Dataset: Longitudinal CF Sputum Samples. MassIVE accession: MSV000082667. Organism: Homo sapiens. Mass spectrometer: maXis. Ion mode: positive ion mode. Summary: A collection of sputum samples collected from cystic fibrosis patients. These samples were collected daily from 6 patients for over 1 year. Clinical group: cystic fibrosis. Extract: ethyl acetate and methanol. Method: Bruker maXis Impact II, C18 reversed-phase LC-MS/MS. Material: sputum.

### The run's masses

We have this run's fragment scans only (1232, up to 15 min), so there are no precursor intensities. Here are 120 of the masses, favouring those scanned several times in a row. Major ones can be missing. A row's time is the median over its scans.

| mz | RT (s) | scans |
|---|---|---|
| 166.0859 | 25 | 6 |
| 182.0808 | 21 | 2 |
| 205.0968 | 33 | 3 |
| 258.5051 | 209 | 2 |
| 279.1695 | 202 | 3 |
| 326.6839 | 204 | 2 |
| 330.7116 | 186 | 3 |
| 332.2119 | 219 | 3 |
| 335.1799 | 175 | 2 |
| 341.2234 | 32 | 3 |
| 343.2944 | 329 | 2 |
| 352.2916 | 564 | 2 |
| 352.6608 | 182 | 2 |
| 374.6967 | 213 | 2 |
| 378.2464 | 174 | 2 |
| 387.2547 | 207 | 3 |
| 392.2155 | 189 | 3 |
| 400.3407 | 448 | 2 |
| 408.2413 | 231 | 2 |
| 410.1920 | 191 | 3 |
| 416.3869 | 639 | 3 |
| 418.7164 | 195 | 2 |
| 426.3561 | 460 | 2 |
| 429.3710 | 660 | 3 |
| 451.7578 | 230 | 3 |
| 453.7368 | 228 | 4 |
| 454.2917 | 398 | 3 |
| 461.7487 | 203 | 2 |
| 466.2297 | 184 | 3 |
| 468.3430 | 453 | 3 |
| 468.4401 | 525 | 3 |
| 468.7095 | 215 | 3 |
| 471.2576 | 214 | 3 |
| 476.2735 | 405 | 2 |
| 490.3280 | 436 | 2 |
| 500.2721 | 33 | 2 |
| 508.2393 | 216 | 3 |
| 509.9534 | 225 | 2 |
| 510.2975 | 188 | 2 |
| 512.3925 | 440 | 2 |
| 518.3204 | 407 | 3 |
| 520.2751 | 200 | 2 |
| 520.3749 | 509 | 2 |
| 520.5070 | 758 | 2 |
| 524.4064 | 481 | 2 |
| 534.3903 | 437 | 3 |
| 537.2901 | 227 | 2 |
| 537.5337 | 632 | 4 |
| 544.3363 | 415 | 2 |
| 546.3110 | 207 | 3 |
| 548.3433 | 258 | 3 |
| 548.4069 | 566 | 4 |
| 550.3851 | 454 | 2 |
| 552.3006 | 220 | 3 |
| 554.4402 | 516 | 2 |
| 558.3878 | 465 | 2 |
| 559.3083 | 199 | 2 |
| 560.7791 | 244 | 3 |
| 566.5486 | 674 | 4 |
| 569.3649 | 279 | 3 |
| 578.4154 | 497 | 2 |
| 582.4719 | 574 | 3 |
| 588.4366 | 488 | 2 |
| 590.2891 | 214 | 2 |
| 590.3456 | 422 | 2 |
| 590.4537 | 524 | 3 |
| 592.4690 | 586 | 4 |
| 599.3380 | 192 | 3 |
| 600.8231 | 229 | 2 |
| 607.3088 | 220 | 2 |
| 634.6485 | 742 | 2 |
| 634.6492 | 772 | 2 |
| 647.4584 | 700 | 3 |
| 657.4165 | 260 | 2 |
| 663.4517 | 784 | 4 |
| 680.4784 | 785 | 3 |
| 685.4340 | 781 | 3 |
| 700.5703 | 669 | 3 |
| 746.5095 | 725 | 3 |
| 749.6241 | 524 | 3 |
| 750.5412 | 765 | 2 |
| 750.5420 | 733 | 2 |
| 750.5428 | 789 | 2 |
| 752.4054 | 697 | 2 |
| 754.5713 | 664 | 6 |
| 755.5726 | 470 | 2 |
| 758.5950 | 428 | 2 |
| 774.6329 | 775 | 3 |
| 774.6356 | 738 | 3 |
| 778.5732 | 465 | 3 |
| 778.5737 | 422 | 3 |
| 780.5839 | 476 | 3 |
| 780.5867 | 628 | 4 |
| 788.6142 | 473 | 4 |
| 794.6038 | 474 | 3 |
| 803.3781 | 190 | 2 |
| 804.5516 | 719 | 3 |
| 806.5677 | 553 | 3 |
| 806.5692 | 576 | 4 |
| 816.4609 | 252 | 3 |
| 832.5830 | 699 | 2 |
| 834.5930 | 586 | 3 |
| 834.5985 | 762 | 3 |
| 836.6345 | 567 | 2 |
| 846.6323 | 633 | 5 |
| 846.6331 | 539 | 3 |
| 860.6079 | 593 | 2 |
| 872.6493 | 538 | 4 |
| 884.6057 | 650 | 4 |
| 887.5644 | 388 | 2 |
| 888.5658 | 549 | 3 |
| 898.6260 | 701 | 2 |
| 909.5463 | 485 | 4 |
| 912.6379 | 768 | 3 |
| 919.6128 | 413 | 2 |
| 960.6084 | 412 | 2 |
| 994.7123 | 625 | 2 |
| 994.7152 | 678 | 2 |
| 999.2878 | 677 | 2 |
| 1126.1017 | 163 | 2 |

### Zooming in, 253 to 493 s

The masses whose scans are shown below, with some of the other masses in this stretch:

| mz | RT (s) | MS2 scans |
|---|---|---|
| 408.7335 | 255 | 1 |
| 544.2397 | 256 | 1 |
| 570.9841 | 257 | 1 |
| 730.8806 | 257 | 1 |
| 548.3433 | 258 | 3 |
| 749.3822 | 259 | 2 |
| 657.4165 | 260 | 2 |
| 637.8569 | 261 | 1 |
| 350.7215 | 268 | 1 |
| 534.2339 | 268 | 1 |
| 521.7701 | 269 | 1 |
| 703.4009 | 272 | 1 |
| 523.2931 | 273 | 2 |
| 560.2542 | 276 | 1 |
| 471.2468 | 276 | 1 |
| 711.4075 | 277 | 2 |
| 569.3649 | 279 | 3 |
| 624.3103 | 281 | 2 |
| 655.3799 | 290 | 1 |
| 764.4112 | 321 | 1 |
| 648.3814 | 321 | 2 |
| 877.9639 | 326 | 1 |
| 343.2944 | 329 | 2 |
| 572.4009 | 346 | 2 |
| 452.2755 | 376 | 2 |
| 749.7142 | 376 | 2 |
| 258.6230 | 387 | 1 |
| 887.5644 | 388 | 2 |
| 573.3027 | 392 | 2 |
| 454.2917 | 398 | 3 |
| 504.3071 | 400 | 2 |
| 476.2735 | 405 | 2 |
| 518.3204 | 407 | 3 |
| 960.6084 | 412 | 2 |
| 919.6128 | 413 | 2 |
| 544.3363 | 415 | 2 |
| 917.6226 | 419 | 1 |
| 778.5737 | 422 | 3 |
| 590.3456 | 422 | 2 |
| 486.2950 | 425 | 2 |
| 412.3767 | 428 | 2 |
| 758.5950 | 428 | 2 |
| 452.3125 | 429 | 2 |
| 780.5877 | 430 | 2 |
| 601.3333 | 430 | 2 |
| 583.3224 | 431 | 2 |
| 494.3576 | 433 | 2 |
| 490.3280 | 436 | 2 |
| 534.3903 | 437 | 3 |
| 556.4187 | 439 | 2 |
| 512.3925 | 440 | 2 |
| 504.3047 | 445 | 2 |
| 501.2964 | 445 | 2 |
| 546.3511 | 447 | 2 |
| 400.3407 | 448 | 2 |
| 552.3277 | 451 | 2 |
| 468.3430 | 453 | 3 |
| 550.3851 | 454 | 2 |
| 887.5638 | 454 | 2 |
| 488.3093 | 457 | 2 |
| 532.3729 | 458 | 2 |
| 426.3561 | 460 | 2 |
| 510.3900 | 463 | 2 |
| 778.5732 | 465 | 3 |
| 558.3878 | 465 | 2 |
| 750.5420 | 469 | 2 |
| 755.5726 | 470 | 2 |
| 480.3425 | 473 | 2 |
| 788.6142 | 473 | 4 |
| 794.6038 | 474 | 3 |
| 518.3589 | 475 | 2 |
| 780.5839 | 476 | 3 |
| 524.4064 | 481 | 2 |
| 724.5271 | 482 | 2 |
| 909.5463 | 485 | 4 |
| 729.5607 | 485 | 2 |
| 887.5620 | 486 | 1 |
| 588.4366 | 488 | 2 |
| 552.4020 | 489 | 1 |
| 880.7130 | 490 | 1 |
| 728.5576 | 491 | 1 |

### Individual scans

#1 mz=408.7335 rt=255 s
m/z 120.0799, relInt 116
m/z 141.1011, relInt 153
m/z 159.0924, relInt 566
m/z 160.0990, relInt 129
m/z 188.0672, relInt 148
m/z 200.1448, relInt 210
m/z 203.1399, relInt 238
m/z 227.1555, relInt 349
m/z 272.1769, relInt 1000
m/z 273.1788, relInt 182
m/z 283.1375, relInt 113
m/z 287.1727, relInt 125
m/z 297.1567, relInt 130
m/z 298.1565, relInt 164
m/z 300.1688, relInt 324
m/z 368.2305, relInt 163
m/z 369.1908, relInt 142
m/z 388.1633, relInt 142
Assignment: Low-mass fragments fit 120.0799 C8H10N+.

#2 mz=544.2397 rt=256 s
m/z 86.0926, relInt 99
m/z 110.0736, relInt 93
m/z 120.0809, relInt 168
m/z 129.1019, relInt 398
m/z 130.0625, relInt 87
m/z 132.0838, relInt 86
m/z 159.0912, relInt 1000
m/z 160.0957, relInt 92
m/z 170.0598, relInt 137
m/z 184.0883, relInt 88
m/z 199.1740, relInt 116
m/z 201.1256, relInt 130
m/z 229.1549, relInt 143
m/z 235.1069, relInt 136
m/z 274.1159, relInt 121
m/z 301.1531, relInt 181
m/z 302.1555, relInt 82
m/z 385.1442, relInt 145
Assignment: Ion C26H34N5O8+, likely [M+H]+ of C26H33N5O8; structure open. A better scan would help confirm this.
Annotated peaks:
  301.1531 = C17H21N2O3+
  274.1159 = C11H18N2O6+•
  235.1069 = C12H15N2O3+
  229.1549 = C11H21N2O3+
  201.1256 = C12H15N3+•
  170.0598 = C11H8NO+
  159.0912 = C10H11N2+
  129.1019 = C6H13N2O+
  120.0809 = C8H10N+

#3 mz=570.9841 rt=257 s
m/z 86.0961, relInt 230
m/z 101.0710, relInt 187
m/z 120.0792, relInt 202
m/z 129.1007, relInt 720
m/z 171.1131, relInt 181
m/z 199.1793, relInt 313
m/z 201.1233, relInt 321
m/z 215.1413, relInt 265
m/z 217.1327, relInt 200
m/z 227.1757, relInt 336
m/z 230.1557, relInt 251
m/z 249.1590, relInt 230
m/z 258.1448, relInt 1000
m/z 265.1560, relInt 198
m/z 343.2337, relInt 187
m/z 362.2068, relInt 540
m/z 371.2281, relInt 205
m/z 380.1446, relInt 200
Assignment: Low-mass fragments fit 101.0710 C4H9N2O+, 86.0961 C5H12N+.

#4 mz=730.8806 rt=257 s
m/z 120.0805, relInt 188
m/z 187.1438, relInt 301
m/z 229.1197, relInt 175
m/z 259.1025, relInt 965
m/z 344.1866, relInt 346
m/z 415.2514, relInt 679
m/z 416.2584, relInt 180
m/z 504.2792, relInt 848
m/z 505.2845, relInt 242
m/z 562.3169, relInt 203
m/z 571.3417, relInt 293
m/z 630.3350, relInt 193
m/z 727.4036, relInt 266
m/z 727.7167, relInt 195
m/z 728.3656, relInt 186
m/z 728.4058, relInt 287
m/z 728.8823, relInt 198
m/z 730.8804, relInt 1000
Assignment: Low-mass fragments fit 120.0805 C8H10N+.

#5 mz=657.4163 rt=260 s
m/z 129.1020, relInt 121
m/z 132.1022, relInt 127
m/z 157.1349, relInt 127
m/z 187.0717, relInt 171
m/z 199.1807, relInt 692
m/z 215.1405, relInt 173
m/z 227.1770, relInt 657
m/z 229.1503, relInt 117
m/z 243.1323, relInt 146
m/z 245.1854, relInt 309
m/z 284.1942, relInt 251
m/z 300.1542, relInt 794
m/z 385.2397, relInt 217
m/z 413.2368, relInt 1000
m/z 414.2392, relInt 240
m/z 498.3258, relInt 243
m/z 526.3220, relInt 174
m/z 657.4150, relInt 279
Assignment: Ion C31H57N6O9+, likely [M+H]+ of C31H56N6O9; structure open.
Annotated peaks:
  657.4150 = precursor
  526.3220 = C25H44N5O7+
  498.3258 = C24H44N5O6+
  385.2397 = C13H33N6O7+
  300.1542 = C13H22N3O5+
  284.1942 = C12H24N6O2+•
  245.1854 = C12H25N2O3+
  243.1323 = C11H19N2O4+
  215.1405 = C13H17N3+•
  199.1807 = C11H23N2O+
  132.1022 = C6H14NO2+
  129.1020 = C6H13N2O+

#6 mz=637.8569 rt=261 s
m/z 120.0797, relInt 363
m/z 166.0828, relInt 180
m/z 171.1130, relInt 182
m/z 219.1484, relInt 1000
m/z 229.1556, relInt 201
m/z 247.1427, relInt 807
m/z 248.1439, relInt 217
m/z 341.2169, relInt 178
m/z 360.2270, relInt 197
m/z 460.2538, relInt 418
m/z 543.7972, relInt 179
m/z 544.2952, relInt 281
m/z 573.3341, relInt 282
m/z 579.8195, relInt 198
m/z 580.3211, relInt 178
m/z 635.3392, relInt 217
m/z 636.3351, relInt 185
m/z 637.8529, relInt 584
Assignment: Low-mass fragments fit 120.0797 C8H10N+.

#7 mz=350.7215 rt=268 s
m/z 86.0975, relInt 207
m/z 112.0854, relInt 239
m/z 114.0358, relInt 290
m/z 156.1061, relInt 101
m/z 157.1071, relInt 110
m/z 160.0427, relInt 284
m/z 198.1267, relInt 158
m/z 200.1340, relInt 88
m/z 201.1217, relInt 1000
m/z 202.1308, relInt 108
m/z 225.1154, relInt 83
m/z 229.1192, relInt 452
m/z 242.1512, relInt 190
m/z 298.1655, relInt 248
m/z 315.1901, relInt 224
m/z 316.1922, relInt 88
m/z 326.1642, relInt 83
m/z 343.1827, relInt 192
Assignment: Unassigned.

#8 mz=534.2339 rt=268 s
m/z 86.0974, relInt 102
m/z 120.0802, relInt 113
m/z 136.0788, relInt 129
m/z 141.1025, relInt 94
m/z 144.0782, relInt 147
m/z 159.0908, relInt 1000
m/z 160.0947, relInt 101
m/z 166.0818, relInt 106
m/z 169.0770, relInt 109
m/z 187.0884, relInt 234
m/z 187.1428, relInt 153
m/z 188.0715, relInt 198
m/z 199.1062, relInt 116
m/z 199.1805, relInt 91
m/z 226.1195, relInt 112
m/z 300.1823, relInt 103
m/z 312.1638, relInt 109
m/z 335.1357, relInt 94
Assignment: Best ion formula, uncertain: C28H32N5O6+.
Annotated peaks:
  199.1805 = C11H23N2O+
  187.1428 = C9H19N2O2+
  166.0818 = C4H12N3O4+
  159.0908 = C10H11N2+
  141.1025 = C7H13N2O+
  120.0802 = C8H10N+

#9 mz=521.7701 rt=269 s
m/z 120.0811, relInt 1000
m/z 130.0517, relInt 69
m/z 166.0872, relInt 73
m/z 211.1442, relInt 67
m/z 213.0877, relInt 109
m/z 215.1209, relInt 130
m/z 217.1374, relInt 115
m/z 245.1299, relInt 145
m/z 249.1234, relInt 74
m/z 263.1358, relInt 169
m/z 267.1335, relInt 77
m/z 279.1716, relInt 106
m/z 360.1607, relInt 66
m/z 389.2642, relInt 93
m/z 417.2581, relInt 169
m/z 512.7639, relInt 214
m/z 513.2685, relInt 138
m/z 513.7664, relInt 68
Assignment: Low-mass fragments fit 120.0811 C8H10N+.

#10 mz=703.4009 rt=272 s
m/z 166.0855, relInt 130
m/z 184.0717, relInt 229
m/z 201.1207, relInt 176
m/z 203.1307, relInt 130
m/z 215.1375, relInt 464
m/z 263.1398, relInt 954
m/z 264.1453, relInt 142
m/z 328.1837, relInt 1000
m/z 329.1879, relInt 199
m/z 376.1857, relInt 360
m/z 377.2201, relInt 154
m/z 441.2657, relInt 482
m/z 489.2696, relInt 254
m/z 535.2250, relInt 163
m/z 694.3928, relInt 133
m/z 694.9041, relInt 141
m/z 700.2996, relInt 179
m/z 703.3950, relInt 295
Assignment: Best ion formula, uncertain: C35H55N6O9+.
Annotated peaks:
  703.3950 = precursor
  535.2250 = C24H33N5O9+•
  489.2696 = C25H37N4O6+
  441.2657 = C16H37N6O8+
  377.2201 = C24H29N2O2+
  376.1857 = C19H26N3O5+
  263.1398 = C14H19N2O3+
  215.1375 = C10H19N2O3+
  203.1307 = C13H17NO+•
  166.0855 = C9H12NO2+

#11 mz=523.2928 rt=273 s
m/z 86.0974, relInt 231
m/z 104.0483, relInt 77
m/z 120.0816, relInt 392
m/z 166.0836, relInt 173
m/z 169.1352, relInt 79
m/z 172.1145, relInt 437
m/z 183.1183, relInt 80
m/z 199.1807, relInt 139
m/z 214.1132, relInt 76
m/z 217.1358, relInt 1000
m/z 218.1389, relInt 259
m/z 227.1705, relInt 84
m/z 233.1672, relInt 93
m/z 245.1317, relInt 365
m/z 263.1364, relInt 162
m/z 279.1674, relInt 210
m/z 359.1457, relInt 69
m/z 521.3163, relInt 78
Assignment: Ion C26H43N4O5S+, likely [M+H]+ of C26H42N4O5S; structure open.
Ranked candidates for C26H42N4O5S [M+H]+:
  CNC(=O)C(Cc1ccccc1)NC(=O)C(CC(C)C)NC(=O)C(CCSC)NC(=O)OC(C)(C)C (6%)
  CCC(C)C(NC(=O)C(N)CCSC)C(=O)NC(Cc1ccccc1)C(=O)NC(CC(C)C)C(=O)O (in silico) (4%)
  CCC(C)C(NC(=O)C(CC(C)C)NC(=O)C(N)CCSC)C(=O)NC(Cc1ccccc1)C(=O)O (in silico) (3%)
  other (87%)
Annotated peaks:
  233.1672 = C11H25N2OS+
  217.1358 = C10H21N2OS+
  199.1807 = C11H23N2O+
  172.1145 = C9H18NS+
  104.0483 = C7H6N+

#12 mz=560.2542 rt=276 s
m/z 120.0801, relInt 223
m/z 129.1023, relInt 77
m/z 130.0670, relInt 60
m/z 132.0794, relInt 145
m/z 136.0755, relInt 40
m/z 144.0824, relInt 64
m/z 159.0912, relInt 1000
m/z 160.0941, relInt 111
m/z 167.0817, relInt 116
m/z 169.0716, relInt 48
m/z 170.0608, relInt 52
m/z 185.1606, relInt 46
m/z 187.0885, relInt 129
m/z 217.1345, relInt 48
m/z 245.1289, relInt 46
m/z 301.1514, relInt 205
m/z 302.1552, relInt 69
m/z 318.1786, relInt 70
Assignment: Best ion formula, uncertain: C27H38N5O6S+. A better scan would help confirm this.
Annotated peaks:
  318.1786 = C17H24N3O3+
  245.1289 = C14H17N2O2+
  187.0885 = C8H15N2OS+
  169.0716 = C6H9N4O2+
  167.0817 = C8H11N2O2+
  159.0912 = C10H11N2+
  136.0755 = C8H10NO+
  132.0794 = C9H10N+
  129.1023 = C6H13N2O+
  120.0801 = C8H10N+

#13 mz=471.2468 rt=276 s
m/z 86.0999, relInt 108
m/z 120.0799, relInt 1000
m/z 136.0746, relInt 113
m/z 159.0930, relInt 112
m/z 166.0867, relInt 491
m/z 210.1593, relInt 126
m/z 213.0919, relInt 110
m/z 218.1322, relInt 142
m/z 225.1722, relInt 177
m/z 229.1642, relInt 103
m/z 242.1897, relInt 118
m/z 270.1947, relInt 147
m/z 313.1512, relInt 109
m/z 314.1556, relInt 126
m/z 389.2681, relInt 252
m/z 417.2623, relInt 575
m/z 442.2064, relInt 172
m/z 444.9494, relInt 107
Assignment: Low-mass fragments fit 166.0867 C9H12NO2+, 120.0799 C8H10N+.

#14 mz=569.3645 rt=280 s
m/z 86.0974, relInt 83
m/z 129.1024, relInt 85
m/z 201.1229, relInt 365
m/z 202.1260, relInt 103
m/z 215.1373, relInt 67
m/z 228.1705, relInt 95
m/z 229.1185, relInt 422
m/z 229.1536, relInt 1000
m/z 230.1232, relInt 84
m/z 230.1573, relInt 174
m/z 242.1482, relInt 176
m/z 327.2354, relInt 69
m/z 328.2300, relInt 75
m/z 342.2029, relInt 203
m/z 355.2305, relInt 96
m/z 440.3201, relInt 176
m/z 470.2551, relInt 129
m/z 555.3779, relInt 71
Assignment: Ion C27H49N6O7+, likely [M+H]+ of C27H48N6O7; structure open. A better scan would help confirm this.
Annotated peaks:
  440.3201 = C22H42N5O4+
  327.2354 = C11H31N6O5+
  229.1536 = C11H21N2O3+
  228.1705 = C11H22N3O2+
  201.1229 = C9H17N2O3+
  129.1024 = C6H13N2O+

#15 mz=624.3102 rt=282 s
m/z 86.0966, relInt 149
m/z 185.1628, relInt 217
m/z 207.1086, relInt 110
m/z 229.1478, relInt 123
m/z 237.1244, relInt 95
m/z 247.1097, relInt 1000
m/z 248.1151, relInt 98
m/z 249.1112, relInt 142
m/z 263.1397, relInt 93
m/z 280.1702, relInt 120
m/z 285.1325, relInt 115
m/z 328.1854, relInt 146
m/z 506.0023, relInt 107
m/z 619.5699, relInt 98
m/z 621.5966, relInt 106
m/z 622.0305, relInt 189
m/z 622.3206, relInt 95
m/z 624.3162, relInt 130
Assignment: Low-mass fragments fit 86.0966 C5H12N+.

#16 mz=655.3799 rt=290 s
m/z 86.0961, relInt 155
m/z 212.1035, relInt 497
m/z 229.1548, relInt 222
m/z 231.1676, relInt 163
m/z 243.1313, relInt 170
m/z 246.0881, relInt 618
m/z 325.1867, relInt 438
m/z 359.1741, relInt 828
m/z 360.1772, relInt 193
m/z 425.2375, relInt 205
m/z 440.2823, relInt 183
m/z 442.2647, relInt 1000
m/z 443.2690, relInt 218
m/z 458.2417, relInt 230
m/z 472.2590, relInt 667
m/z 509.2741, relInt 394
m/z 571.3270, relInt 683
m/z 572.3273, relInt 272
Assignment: Low-mass fragments fit 86.0961 C5H12N+.

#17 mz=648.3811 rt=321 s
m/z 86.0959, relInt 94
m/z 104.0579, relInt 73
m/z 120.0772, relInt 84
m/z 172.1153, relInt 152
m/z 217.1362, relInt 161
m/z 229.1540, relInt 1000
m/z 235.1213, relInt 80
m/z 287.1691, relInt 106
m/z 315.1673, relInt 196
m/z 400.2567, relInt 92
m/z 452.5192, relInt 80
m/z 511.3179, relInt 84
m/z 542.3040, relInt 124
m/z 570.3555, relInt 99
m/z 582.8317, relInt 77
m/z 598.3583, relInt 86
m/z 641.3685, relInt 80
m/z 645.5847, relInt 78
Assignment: Low-mass fragments fit 86.0959 C5H12N+.

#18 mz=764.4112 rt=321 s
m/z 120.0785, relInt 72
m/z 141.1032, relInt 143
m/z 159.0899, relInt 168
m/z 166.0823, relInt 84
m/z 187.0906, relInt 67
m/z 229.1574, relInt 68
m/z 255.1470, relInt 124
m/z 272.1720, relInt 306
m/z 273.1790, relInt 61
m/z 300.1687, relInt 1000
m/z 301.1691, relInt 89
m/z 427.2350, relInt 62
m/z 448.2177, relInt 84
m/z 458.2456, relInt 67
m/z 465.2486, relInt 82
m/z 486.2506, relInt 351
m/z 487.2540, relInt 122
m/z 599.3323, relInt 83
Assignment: Ion C43H54N7O6+, likely [M+H]+ of C43H53N7O6; structure open. Likely class: Polypeptides.
Annotated peaks:
  465.2486 = C26H33N4O4+
  458.2456 = C33H32NO+
  448.2177 = C21H30N5O6+
  300.1687 = C17H22N3O2+
  272.1720 = C11H22N5O3+
  229.1574 = C16H21O+

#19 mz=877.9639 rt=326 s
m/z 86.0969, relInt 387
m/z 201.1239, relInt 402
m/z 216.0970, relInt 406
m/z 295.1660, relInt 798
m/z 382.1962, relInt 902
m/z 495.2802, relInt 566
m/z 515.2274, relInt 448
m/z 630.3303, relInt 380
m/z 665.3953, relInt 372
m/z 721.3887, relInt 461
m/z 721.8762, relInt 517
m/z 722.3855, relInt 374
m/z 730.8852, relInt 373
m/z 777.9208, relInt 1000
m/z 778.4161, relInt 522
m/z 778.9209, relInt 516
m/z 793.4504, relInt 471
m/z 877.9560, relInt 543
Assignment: Low-mass fragments fit 86.0969 C5H12N+.

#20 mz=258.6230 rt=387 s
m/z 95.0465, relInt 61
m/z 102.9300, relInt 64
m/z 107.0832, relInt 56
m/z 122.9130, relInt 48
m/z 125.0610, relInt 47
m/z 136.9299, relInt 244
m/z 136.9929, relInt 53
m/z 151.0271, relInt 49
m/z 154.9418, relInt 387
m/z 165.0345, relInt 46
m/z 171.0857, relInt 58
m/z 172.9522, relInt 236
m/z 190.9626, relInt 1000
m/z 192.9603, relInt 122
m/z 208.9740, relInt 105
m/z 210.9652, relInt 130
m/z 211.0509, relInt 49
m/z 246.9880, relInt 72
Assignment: Reads as inorganic or metal-containing ion.

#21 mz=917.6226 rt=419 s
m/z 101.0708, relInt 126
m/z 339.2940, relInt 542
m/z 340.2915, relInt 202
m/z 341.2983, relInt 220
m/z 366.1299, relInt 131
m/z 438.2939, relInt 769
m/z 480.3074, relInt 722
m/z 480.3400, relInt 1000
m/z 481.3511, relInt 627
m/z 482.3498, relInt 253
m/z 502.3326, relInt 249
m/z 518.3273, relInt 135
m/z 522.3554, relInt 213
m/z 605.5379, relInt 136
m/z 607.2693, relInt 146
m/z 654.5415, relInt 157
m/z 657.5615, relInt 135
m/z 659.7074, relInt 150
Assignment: Low-mass fragments fit 101.0708 C4H9N2O+.

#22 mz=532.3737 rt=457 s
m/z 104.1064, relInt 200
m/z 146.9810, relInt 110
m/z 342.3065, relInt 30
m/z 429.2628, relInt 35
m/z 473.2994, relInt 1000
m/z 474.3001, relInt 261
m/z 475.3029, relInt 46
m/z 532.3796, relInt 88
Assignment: C26H56NO6P, [M+Na]+: LPC O-18:0 or an isomer (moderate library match). Belongs to ether lysophosphatidylcholine.
Annotated peaks:
  473.2994 = C23H47NaO6P+ loss of C3H9N
  146.9810 = C2H5NaO4P+
  104.1064 = C5H14NO+

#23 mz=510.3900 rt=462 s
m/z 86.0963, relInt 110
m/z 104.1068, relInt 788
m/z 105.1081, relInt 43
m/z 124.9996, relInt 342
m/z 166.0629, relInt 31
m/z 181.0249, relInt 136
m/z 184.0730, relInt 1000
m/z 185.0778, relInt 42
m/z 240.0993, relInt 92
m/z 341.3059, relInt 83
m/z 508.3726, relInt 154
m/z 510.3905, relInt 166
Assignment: Appears at about the same time as scan 22, and the two masses fit one molecule, C26H56NO6P, as [M+Na]+ there and [M+H]+ here. Tentative: LPC O-18:0 (C26H56NO6P, [M+H]+). Branching and the place of the chain on the backbone are not determined. Class: ether lysophosphatidylcholine.
Annotated peaks:
  510.3905 = precursor
  166.0629 = C5H13NO3P+
  124.9996 = C2H6O4P+
  104.1068 = C5H14NO+
  86.0963 = C5H12N+

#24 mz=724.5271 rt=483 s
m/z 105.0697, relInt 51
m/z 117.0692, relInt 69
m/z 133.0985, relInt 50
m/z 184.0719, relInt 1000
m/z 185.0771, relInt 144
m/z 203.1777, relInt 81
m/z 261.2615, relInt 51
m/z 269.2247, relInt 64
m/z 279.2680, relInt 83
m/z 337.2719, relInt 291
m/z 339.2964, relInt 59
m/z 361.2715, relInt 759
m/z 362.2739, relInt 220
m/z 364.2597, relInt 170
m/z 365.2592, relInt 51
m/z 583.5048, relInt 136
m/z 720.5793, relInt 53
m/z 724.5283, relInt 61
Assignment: The ion is C41H75NO7P+. Likely class: Glycerophospholipids.
Annotated peaks:
  724.5283 = precursor
  583.5048 = C39H67O3+
  364.2597 = C18H39NO4P+
  361.2715 = C23H37O3+
  337.2719 = C21H37O3+
  279.2680 = C19H35O+
  269.2247 = C20H29+
  203.1777 = C15H23+
  117.0692 = C9H9+
  105.0697 = C8H9+

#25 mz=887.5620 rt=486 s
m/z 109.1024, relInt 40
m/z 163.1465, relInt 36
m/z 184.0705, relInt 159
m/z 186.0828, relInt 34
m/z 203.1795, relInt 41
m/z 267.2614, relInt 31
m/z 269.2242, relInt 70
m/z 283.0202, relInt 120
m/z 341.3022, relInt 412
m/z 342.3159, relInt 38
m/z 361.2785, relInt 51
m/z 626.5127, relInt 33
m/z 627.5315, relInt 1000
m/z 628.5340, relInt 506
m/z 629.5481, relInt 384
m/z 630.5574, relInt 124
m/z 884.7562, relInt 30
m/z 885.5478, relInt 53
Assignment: Ion C47H84O13P+, likely [M+H]+ of C47H83O13P; structure open. Likely class: Glycerophospholipids.
Annotated peaks:
  630.5574 = C41H74O4+•
  629.5481 = C41H73O4+
  627.5315 = C41H71O4+
  341.3022 = C21H41O3+
  283.0202 = C8H12O9P+
  269.2242 = C20H29+
  203.1795 = C15H23+

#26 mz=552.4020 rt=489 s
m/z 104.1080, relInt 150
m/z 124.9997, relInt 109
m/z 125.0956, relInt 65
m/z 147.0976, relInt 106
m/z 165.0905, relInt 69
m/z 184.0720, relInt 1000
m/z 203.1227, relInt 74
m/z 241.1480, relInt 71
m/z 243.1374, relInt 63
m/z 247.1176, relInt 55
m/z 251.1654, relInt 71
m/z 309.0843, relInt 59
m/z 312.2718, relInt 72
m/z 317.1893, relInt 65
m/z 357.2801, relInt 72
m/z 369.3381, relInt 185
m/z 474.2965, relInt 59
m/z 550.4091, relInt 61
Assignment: Level 3: LPC 20:0 | C28H58NO7P | [M+H]+. Branching and the place of the chain on the backbone are not determined.
Annotated peaks:
  369.3381 = C26H43N+•
  243.1374 = C16H19O2+
  165.0905 = C10H13O2+
  125.0956 = C8H13O+
  124.9997 = C2H6O4P+

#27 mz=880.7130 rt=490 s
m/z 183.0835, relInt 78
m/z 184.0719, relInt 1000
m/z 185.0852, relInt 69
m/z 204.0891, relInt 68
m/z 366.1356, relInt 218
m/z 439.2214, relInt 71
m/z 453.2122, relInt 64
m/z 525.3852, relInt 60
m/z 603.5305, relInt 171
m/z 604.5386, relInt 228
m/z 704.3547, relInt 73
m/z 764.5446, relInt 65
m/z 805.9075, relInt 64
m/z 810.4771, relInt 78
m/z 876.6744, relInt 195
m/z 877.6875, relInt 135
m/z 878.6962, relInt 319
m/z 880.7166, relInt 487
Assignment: ether phosphatidylcholine; PC O-44:4; C52H98NO7P; [M+H]+.
Annotated peaks:
  880.7166 = precursor
  604.5386 = C35H75NO4P+
  603.5305 = C39H71O4+
  439.2214 = C23H36O6P+

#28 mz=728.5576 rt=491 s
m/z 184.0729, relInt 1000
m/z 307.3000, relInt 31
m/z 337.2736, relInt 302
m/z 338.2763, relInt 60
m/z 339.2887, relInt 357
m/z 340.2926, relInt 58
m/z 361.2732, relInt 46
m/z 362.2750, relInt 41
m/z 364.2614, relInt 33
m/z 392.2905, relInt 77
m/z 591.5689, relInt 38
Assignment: The ion is C41H79NO7P+. Likely class: Glycerophospholipids.
Annotated peaks:
  392.2905 = C20H43NO4P+
  361.2732 = C23H37O3+
  339.2887 = C21H39O3+
  337.2736 = C21H37O3+

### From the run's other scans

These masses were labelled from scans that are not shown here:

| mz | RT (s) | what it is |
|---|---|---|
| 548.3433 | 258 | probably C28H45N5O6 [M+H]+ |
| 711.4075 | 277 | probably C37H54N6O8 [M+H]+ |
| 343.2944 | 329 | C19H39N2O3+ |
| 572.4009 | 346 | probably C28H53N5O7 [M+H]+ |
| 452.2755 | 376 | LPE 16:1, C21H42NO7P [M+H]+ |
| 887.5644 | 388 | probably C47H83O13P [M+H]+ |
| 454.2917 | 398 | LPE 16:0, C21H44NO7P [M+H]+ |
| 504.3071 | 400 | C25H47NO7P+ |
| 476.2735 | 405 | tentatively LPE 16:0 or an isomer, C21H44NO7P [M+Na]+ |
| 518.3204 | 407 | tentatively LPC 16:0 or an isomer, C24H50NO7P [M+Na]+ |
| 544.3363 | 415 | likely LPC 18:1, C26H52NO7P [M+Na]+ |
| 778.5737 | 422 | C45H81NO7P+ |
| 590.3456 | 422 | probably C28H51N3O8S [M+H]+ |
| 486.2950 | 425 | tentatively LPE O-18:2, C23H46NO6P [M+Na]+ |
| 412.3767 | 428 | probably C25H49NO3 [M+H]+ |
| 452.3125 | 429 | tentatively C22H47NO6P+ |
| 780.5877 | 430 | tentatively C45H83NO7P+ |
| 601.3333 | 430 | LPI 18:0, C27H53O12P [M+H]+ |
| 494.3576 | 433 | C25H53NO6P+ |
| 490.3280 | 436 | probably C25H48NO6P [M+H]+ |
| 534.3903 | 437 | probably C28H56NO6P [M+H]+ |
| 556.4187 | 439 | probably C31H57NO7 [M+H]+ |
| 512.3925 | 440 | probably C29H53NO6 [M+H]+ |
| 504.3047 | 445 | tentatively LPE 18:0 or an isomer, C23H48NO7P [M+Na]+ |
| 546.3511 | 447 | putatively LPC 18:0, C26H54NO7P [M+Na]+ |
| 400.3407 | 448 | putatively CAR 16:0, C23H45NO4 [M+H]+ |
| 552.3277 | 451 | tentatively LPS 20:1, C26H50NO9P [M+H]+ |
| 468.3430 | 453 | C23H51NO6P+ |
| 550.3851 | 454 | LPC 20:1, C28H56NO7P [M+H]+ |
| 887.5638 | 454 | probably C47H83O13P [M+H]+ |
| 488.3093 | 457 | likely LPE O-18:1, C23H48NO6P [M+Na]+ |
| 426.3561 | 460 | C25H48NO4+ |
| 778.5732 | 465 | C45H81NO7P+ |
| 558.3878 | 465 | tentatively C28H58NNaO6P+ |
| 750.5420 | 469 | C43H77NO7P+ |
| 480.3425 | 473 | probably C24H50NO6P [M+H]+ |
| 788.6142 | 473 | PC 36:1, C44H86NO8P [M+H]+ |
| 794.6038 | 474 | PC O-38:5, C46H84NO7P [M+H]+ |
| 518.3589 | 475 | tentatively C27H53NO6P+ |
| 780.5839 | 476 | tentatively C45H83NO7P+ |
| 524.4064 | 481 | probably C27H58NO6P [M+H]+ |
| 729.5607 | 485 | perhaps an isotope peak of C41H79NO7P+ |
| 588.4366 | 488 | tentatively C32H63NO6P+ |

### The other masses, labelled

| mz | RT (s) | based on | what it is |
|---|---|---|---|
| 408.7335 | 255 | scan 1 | unassigned |
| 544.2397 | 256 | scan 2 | probably C26H33N5O8 [M+H]+ |
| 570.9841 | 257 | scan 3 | unassigned |
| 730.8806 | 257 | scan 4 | unassigned |
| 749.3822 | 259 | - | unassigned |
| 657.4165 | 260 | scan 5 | probably C31H56N6O9 [M+H]+ |
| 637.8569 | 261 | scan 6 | unassigned |
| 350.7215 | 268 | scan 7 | unassigned |
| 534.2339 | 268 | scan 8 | tentatively C28H32N5O6+ |
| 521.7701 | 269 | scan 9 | unassigned |
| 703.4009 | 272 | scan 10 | tentatively C35H55N6O9+ |
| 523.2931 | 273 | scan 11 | probably C26H42N4O5S [M+H]+ |
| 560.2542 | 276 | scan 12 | tentatively C27H38N5O6S+ |
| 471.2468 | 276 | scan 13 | unassigned |
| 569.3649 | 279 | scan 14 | probably C27H48N6O7 [M+H]+ |
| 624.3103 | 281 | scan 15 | unassigned |
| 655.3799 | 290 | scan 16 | unassigned |
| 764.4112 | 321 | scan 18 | probably C43H53N7O6 [M+H]+ |
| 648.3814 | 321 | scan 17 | unassigned |
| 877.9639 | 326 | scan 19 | unassigned |
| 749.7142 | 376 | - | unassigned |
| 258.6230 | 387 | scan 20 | probably an inorganic or metal-containing ion |
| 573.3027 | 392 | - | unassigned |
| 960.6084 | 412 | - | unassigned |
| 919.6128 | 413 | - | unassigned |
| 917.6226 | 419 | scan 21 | unassigned |
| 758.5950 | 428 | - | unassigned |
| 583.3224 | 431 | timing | probably [M+H-H2O]+ of the molecule that gives 601.3333 (LPI 18:0) |
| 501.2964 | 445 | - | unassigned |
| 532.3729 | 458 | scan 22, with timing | probably [M+Na]+ of the molecule that gives 510.3900 (tentatively LPC O-18:0 or an isomer) |
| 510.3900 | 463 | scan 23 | tentatively LPC O-18:0 or an isomer, C26H56NO6P [M+H]+ |
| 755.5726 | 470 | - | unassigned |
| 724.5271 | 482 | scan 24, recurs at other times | C41H75NO7P+ (perhaps background, or a peak's tail) |
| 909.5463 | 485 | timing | probably [M+Na]+ of the molecule that gives 887.5620 (C47H83O13P) |
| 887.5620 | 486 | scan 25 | probably C47H83O13P [M+H]+ |
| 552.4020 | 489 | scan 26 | LPC 20:0, C28H58NO7P [M+H]+ |
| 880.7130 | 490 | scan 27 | PC O-44:4, C52H98NO7P [M+H]+ |
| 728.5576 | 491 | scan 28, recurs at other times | C41H79NO7P+ (perhaps background, or a peak's tail) |

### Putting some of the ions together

- At 430 s, 2 masses probably come from one molecule, LPI 18:0 (C27H53O12P): 601.3333 [M+H]+ and 583.3224 [M+H-H2O]+.
- At 463 s, 2 masses probably come from one molecule, tentatively LPC O-18:0 or an isomer (C26H56NO6P): 510.3900 [M+H]+ and 532.3729 [M+Na]+.
- At 486 s, 2 masses probably come from one molecule, C47H83O13P: 887.5620 [M+H]+ and 909.5463 [M+Na]+.